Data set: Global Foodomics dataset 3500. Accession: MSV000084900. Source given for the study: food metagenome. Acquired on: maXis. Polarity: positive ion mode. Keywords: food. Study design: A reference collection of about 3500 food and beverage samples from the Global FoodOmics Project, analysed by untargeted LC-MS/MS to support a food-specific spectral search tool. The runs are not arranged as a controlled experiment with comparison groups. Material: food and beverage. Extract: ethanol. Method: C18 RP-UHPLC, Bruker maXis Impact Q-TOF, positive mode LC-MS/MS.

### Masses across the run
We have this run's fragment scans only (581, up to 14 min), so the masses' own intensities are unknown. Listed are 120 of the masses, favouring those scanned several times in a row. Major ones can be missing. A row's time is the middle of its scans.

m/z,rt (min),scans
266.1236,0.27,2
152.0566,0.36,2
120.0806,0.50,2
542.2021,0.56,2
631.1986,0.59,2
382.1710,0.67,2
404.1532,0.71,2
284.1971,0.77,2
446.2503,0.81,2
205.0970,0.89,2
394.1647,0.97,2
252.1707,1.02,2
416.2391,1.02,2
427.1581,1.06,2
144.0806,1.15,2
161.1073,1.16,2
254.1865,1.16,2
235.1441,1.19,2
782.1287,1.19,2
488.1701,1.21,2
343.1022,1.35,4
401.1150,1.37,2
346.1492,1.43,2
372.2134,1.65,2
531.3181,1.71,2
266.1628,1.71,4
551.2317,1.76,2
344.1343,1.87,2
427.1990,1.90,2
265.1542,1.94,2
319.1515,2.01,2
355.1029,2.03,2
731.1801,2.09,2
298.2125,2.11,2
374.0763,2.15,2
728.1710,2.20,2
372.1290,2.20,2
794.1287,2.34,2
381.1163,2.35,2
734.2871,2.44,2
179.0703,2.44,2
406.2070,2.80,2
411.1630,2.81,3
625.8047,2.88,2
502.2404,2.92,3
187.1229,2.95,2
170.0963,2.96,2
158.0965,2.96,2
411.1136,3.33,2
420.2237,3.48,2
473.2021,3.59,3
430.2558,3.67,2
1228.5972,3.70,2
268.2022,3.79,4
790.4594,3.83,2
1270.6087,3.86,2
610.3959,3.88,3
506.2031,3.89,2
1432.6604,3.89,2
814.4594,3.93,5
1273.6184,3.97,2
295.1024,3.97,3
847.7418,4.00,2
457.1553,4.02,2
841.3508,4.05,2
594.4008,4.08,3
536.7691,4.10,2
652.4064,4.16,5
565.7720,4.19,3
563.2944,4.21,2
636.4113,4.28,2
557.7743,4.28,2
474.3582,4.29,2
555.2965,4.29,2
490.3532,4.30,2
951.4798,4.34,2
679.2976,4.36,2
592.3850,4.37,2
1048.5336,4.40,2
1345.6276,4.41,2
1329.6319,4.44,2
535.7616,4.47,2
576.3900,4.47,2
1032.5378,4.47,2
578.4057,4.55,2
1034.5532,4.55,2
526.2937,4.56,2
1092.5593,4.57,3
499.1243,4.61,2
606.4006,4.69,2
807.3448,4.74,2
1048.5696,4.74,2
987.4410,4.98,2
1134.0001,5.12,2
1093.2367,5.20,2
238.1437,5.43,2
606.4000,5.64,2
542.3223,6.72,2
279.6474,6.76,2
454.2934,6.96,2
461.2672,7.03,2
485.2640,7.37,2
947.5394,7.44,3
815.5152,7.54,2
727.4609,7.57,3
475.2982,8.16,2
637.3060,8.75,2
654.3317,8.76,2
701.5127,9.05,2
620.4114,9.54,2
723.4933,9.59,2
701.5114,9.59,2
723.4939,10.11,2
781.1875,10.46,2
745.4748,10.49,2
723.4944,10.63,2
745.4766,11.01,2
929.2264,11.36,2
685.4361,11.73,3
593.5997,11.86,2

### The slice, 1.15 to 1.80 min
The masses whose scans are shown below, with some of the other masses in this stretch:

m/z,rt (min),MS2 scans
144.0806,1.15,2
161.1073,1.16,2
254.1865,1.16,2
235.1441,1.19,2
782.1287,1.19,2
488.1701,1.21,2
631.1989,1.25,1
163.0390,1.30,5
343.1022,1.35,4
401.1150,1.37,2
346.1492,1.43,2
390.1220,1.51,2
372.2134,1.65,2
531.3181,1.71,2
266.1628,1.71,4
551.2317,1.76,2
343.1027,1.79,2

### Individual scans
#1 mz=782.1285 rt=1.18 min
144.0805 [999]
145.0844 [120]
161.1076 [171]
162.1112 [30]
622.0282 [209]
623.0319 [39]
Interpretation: Fragments with one fitting formula: 161.1076 C10H13N2+, 144.0805 C10H10N+.

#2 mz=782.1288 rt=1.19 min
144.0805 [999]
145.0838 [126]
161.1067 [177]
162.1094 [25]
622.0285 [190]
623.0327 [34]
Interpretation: Fragments with one fitting formula: 161.1067 C10H13N2+, 144.0805 C10H10N+.

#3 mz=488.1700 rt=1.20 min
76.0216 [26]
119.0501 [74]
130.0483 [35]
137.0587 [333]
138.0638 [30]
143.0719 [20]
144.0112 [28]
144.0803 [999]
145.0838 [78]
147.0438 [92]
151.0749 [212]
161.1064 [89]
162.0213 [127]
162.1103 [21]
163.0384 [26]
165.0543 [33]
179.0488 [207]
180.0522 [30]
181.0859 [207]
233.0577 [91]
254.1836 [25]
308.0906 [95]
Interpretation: Ion C20H30N3O9S+, likely [M+H]+ of C20H29N3O9S; structure open. Class: Carboxylic acids and derivatives. This scan alone may not settle the call.
Chance of each structure for C20H29N3O9S [M+H]+: COc1cc(C(CCO)SCC(NC(=O)CCC(N)C(=O)O)C(=O)NCC(=O)O)ccc1O (in silico) (16%) | COc1cc(CC(CO)SCC(NC(=O)CCC(N)C(=O)O)C(=O)NCC(=O)O)ccc1O (5%) | not listed (79%)
Peak formulas, by exact mass: m/z 181.0859 C10H13O3+ | m/z 162.0213 C5H8NO3S+ | m/z 161.1064 C10H13N2+ | m/z 151.0749 C9H11O2+ | m/z 147.0438 C9H7O2+ | m/z 144.0803 C10H10N+ | m/z 137.0587 C8H9O2+

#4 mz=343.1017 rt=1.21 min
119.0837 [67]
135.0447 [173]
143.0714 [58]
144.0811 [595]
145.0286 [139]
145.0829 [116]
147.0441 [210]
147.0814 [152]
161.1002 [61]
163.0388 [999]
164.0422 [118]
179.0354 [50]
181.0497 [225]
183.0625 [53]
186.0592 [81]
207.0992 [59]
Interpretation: Mass differences fit C6H10O5 to 181.0497, C6H12O6 to 163.0388. Candidate ion formulas, none certain: C14H14F3N4O3+ 0.15.

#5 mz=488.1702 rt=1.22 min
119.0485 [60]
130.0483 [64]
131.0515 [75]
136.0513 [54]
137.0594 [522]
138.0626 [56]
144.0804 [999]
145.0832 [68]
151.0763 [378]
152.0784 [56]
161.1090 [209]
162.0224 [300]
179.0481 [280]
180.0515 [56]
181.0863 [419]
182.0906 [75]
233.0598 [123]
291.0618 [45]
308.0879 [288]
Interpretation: Ion C20H30N3O9S+, likely [M+H]+ of C20H29N3O9S; structure open. This scan alone may not settle the call.
Chance of each structure for C20H29N3O9S [M+H]+: COc1cc(C(CCO)SCC(NC(=O)CCC(N)C(=O)O)C(=O)NCC(=O)O)ccc1O (in silico) (15%) | COc1cc(CC(CO)SCC(NC(=O)CCC(N)C(=O)O)C(=O)NCC(=O)O)ccc1O (5%) | not listed (80%)
Peak formulas, by exact mass: m/z 308.0879 C13H14N3O6+ (loss of C7H16O3S) | m/z 181.0863 C10H13O3+ | m/z 162.0224 C5H8NO3S+ | m/z 144.0804 C10H10N+ | m/z 137.0594 C8H9O2+ | m/z 136.0513 C6H6N3O+ | m/z 119.0485 C8H7O+

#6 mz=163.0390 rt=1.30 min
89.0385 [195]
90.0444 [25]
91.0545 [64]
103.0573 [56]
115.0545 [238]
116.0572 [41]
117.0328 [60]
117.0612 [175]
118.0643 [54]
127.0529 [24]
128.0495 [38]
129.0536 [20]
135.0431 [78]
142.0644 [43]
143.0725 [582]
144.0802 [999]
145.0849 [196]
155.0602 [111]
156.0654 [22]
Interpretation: Tentative composition C9H7O3+. Much of the strong signal is not assigned to this ion.

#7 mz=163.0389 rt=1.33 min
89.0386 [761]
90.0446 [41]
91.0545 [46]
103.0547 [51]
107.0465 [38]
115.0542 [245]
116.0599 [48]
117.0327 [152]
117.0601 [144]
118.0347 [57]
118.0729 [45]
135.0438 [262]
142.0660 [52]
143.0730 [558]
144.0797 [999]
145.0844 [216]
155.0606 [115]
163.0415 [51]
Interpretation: Tentative composition C9H7O3+. Much of the strong signal is not assigned to this ion.

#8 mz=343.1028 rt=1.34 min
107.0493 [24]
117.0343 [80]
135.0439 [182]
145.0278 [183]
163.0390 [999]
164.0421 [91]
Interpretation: Tentatively Caffeic acid hexoside, O=C(C=Cc1ccc(O)c(O)c1)OC1OC(CO)C(O)C(O)C1O or a related isomer (C15H18O9, [M+H]+).
Peak formulas, by exact mass: m/z 163.0390 C9H7O3+ (loss of C6H12O6) | m/z 145.0278 C9H5O2+ (loss of C6H14O7) | m/z 135.0439 C8H7O2+ | m/z 117.0343 C8H5O+

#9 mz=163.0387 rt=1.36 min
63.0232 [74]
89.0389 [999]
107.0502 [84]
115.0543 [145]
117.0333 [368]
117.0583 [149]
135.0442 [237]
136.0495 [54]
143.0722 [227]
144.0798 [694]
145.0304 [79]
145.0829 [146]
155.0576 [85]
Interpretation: Tentative composition C9H7O3+.
Peak formulas, by exact mass: m/z 135.0442 C8H7O2+ (loss of CO) | m/z 117.0333 C8H5O+ (loss of CH2O2) | m/z 89.0389 C7H5+ (loss of C2H2O3) | m/z 63.0232 C5H3+ (loss of C4H4O3)

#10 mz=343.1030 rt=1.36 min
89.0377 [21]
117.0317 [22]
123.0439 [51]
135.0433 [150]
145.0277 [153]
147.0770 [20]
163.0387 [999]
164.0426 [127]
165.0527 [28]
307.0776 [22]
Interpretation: Tentatively Caffeic acid hexoside, O=C(C=Cc1ccc(O)c(O)c1)OC1OC(CO)C(O)C(O)C1O or a related isomer (C15H18O9, [M+H]+).
Peak formulas, by exact mass: m/z 163.0387 C9H7O3+ (loss of C6H12O6) | m/z 145.0277 C9H5O2+ (loss of C6H14O7) | m/z 135.0433 C8H7O2+ | m/z 123.0439 C7H7O2+

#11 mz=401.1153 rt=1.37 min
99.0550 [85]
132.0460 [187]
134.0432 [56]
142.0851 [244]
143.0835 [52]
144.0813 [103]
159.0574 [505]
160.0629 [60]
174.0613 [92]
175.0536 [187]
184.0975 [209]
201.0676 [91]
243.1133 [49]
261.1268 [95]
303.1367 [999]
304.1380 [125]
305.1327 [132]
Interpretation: [M+H]+ of C13H25N2O8PS; best candidate, uncertain: S-acetylphosphopantotheine, CC(=O)SCCNC(=O)CCNC(=O)C(O)C(C)(C)COP(=O)(O)O. Class: Carboxylic acids and derivatives.
Chance of each structure for C13H25N2O8PS [M+H]+: S-acetylphosphopantotheine, CC(=O)SCCNC(=O)CCNC(=O)C(O)C(C)(C)COP(=O)(O)O (67%) | not listed (33%)
Peak formulas, by exact mass: m/z 303.1367 C13H23N2O4S+ (loss of H3PO4) | m/z 261.1268 C11H21N2O3S+ (loss of C2H5O5P) | m/z 243.1133 C12H20O3P+ (loss of CH6N2O5S) | m/z 201.0676 C9H14O3P+ | m/z 184.0975 C9H14NO3+ | m/z 175.0536 C6H11N2O2S+ | m/z 144.0813 C10H10N+ | m/z 99.0550 C4H7N2O+

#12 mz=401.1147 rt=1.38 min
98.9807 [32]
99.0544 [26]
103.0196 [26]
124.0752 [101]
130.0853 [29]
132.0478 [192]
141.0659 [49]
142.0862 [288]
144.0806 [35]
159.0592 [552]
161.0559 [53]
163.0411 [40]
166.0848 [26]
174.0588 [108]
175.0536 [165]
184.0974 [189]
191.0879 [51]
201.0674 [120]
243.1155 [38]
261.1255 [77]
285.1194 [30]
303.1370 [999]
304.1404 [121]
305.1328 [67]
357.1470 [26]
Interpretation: [M+H]+ of C13H25N2O8PS; best candidate, uncertain: S-acetylphosphopantotheine, CC(=O)SCCNC(=O)CCNC(=O)C(O)C(C)(C)COP(=O)(O)O. Class: Carboxylic acids and derivatives.
Chance of each structure for C13H25N2O8PS [M+H]+: S-acetylphosphopantotheine, CC(=O)SCCNC(=O)CCNC(=O)C(O)C(C)(C)COP(=O)(O)O (68%) | not listed (32%)
Peak formulas, by exact mass: m/z 303.1370 C13H23N2O4S+ (loss of H3PO4) | m/z 201.0674 C9H14O3P+ | m/z 191.0879 C12H15S+ | m/z 184.0974 C9H14NO3+ | m/z 175.0536 C6H11N2O2S+ | m/z 174.0588 C7H12NO2S+ | m/z 161.0559 C5H9N2O4+ | m/z 159.0592 C6H11N2OS+ | m/z 142.0862 C7H12NO2+ | m/z 141.0659 C6H9N2O2+ | m/z 132.0478 C5H10NOS+ | m/z 124.0752 C7H10NO+

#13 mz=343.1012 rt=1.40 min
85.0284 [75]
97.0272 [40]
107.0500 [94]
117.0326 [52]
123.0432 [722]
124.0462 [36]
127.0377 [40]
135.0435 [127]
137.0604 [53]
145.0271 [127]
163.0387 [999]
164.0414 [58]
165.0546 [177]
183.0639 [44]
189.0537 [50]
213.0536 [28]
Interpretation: Ion C15H19O9+, likely [M+H]+ of C15H18O9; structure open.
Chance of each structure for C15H18O9 [M+H]+: Caffeic acid hexoside, O=C(C=Cc1ccc(O)c(O)c1)OC1OC(CO)C(O)C(O)C1O (13%) | not listed (87%)
Peak formulas, by exact mass: m/z 189.0537 C11H9O3+ (loss of C4H10O6) | m/z 165.0546 C9H9O3+ (loss of C6H10O6) | m/z 163.0387 C9H7O3+ (loss of C6H12O6) | m/z 137.0604 C8H9O2+ | m/z 135.0435 C8H7O2+ | m/z 123.0432 C7H7O2+ | m/z 117.0326 C8H5O+ | m/z 107.0500 C7H7O+ | m/z 85.0284 C4H5O2+

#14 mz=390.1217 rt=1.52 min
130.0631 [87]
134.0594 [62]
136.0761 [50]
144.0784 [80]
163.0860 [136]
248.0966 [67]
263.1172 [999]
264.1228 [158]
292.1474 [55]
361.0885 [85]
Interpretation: Candidate ion formulas, none certain: C19H21ClN3O4+ 0.21.

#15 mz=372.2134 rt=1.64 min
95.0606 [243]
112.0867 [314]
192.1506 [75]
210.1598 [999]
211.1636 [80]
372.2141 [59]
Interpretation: Ion C17H30N3O6+, likely [M+H]+ of C17H29N3O6; structure open.
Chance of each structure for C17H29N3O6 [M+H]+: CCCCCC(=O)NCCc1cncn1C1OC(CO)C(O)C(O)C1O (in silico) (13%) | not listed (87%)
Peak formulas, by exact mass: m/z 372.2141 precursor | m/z 210.1598 C11H20N3O+ (loss of C6H10O5) | m/z 112.0867 C5H10N3+ | m/z 95.0606 C5H7N2+

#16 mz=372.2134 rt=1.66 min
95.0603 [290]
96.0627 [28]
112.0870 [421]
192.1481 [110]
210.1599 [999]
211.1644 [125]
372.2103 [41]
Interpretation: Ion C17H30N3O6+, likely [M+H]+ of C17H29N3O6; structure open.
Chance of each structure for C17H29N3O6 [M+H]+: CCCCCC(=O)NCCc1cncn1C1OC(CO)C(O)C(O)C1O (in silico) (13%) | not listed (87%)
Peak formulas, by exact mass: m/z 372.2103 precursor | m/z 210.1599 C11H20N3O+ (loss of C6H10O5) | m/z 112.0870 C5H10N3+ | m/z 95.0603 C5H7N2+

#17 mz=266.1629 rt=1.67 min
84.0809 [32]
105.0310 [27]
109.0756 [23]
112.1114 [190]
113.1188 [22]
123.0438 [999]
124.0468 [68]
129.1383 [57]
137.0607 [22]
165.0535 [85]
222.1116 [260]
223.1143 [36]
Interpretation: Fragments with one fitting formula: 129.1383 C7H17N2+, 112.1114 C7H14N+.

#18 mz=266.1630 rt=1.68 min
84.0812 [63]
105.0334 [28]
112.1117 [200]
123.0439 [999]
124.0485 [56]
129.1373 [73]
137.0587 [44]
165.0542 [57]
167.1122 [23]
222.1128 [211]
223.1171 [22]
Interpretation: Fragments with one fitting formula: 112.1117 C7H14N+, 84.0812 C5H10N+.

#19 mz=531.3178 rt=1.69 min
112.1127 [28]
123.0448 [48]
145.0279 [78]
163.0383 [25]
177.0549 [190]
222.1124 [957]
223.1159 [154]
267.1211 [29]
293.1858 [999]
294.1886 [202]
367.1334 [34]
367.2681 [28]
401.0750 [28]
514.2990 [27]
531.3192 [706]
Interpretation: [M+H]+ of C28H42N4O6, probably Kukoamine A, O=C(CCc1ccc(O)c(O)c1)NCCCNCCCCNCCCNC(=O)CCc1ccc(O)c(O)c1.
Chance of each structure for C28H42N4O6 [M+H]+: Kukoamine A, O=C(CCc1ccc(O)c(O)c1)NCCCNCCCCNCCCNC(=O)CCc1ccc(O)c(O)c1 (82%) | Kukoamine B, NCCCN(CCCCNCCCNC(=O)CCc1ccc(O)c(O)c1)C(=O)CCc1ccc(O)c(O)c1 (14%) | not listed (4%)
Peak formulas, by exact mass: m/z 531.3192 precursor | m/z 293.1858 C16H25N2O3+ (piece *CCCCNCCCNC(=O)CCc1ccc(O)c(O)c1) | m/z 222.1124 C12H16NO3+ (piece *CCCNC(=O)CCc1ccc(O)c(O)c1) | m/z 177.0549 C10H9O3+ | m/z 145.0279 C9H5O2+ | m/z 123.0448 C7H7O2+ (piece *Cc1ccc(O)c(O)c1)

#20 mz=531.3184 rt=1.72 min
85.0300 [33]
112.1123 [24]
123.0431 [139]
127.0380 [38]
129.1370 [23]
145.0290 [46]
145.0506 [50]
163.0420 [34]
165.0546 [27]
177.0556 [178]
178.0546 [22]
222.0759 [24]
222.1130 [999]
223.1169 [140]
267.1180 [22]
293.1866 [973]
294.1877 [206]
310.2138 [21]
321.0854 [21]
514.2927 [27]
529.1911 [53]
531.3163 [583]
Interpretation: [M+H]+ of C28H42N4O6, probably Kukoamine A, O=C(CCc1ccc(O)c(O)c1)NCCCNCCCCNCCCNC(=O)CCc1ccc(O)c(O)c1. Class: Phenols.
Chance of each structure for C28H42N4O6 [M+H]+: Kukoamine A, O=C(CCc1ccc(O)c(O)c1)NCCCNCCCCNCCCNC(=O)CCc1ccc(O)c(O)c1 (81%) | Kukoamine B, NCCCN(CCCCNCCCNC(=O)CCc1ccc(O)c(O)c1)C(=O)CCc1ccc(O)c(O)c1 (14%) | not listed (5%)
Peak formulas, by exact mass: m/z 531.3163 precursor | m/z 293.1866 C16H25N2O3+ (piece *CCCCNCCCNC(=O)CCc1ccc(O)c(O)c1) | m/z 222.1130 C12H16NO3+ (piece *CCCNC(=O)CCc1ccc(O)c(O)c1) | m/z 145.0506 C7H5N4+ | m/z 145.0290 C9H5O2+ | m/z 123.0431 C7H7O2+ (piece *Cc1ccc(O)c(O)c1)

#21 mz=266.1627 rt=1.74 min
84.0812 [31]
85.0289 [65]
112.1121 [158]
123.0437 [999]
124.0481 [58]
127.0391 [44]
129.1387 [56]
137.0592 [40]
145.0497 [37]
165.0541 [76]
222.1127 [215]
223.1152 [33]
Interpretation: Fragments with one fitting formula: 129.1387 C7H17N2+, 112.1121 C7H14N+.

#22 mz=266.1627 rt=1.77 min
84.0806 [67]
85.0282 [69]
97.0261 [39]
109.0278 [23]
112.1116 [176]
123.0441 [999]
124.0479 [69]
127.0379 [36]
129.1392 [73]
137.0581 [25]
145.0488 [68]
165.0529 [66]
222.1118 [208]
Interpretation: Fragments with one fitting formula: 112.1116 C7H14N+, 84.0806 C5H10N+.

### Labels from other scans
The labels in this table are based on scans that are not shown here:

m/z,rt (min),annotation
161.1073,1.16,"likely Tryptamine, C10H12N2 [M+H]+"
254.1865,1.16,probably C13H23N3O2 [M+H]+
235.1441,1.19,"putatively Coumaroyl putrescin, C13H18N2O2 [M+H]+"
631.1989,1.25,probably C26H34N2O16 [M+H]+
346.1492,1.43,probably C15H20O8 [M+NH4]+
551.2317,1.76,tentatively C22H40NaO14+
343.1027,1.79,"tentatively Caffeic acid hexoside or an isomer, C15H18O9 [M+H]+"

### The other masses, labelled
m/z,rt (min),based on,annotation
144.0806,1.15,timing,probably [M+H-NH3]+ of the molecule that gives 161.1073 (likely Tryptamine)
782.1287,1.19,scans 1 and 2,no label
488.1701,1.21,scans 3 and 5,probably C20H29N3O9S [M+H]+
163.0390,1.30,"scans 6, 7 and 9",tentatively C9H7O3+ (the spectrum may be mixed)
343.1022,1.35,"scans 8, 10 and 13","tentatively Caffeic acid hexoside or an isomer, C15H18O9 [M+H]+"
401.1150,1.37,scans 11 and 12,"tentatively S-acetylphosphopantotheine, C13H25N2O8PS [M+H]+"
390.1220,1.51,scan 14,no label
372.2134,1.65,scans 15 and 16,probably C17H29N3O6 [M+H]+
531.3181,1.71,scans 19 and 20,"likely Kukoamine A, C28H42N4O6 [M+H]+"
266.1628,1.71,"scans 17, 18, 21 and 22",no label

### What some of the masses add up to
- At 1.16 min, 2 masses probably come from one molecule, likely Tryptamine (C10H12N2): 161.1073 [M+H]+ and 144.0806 [M+H-NH3]+.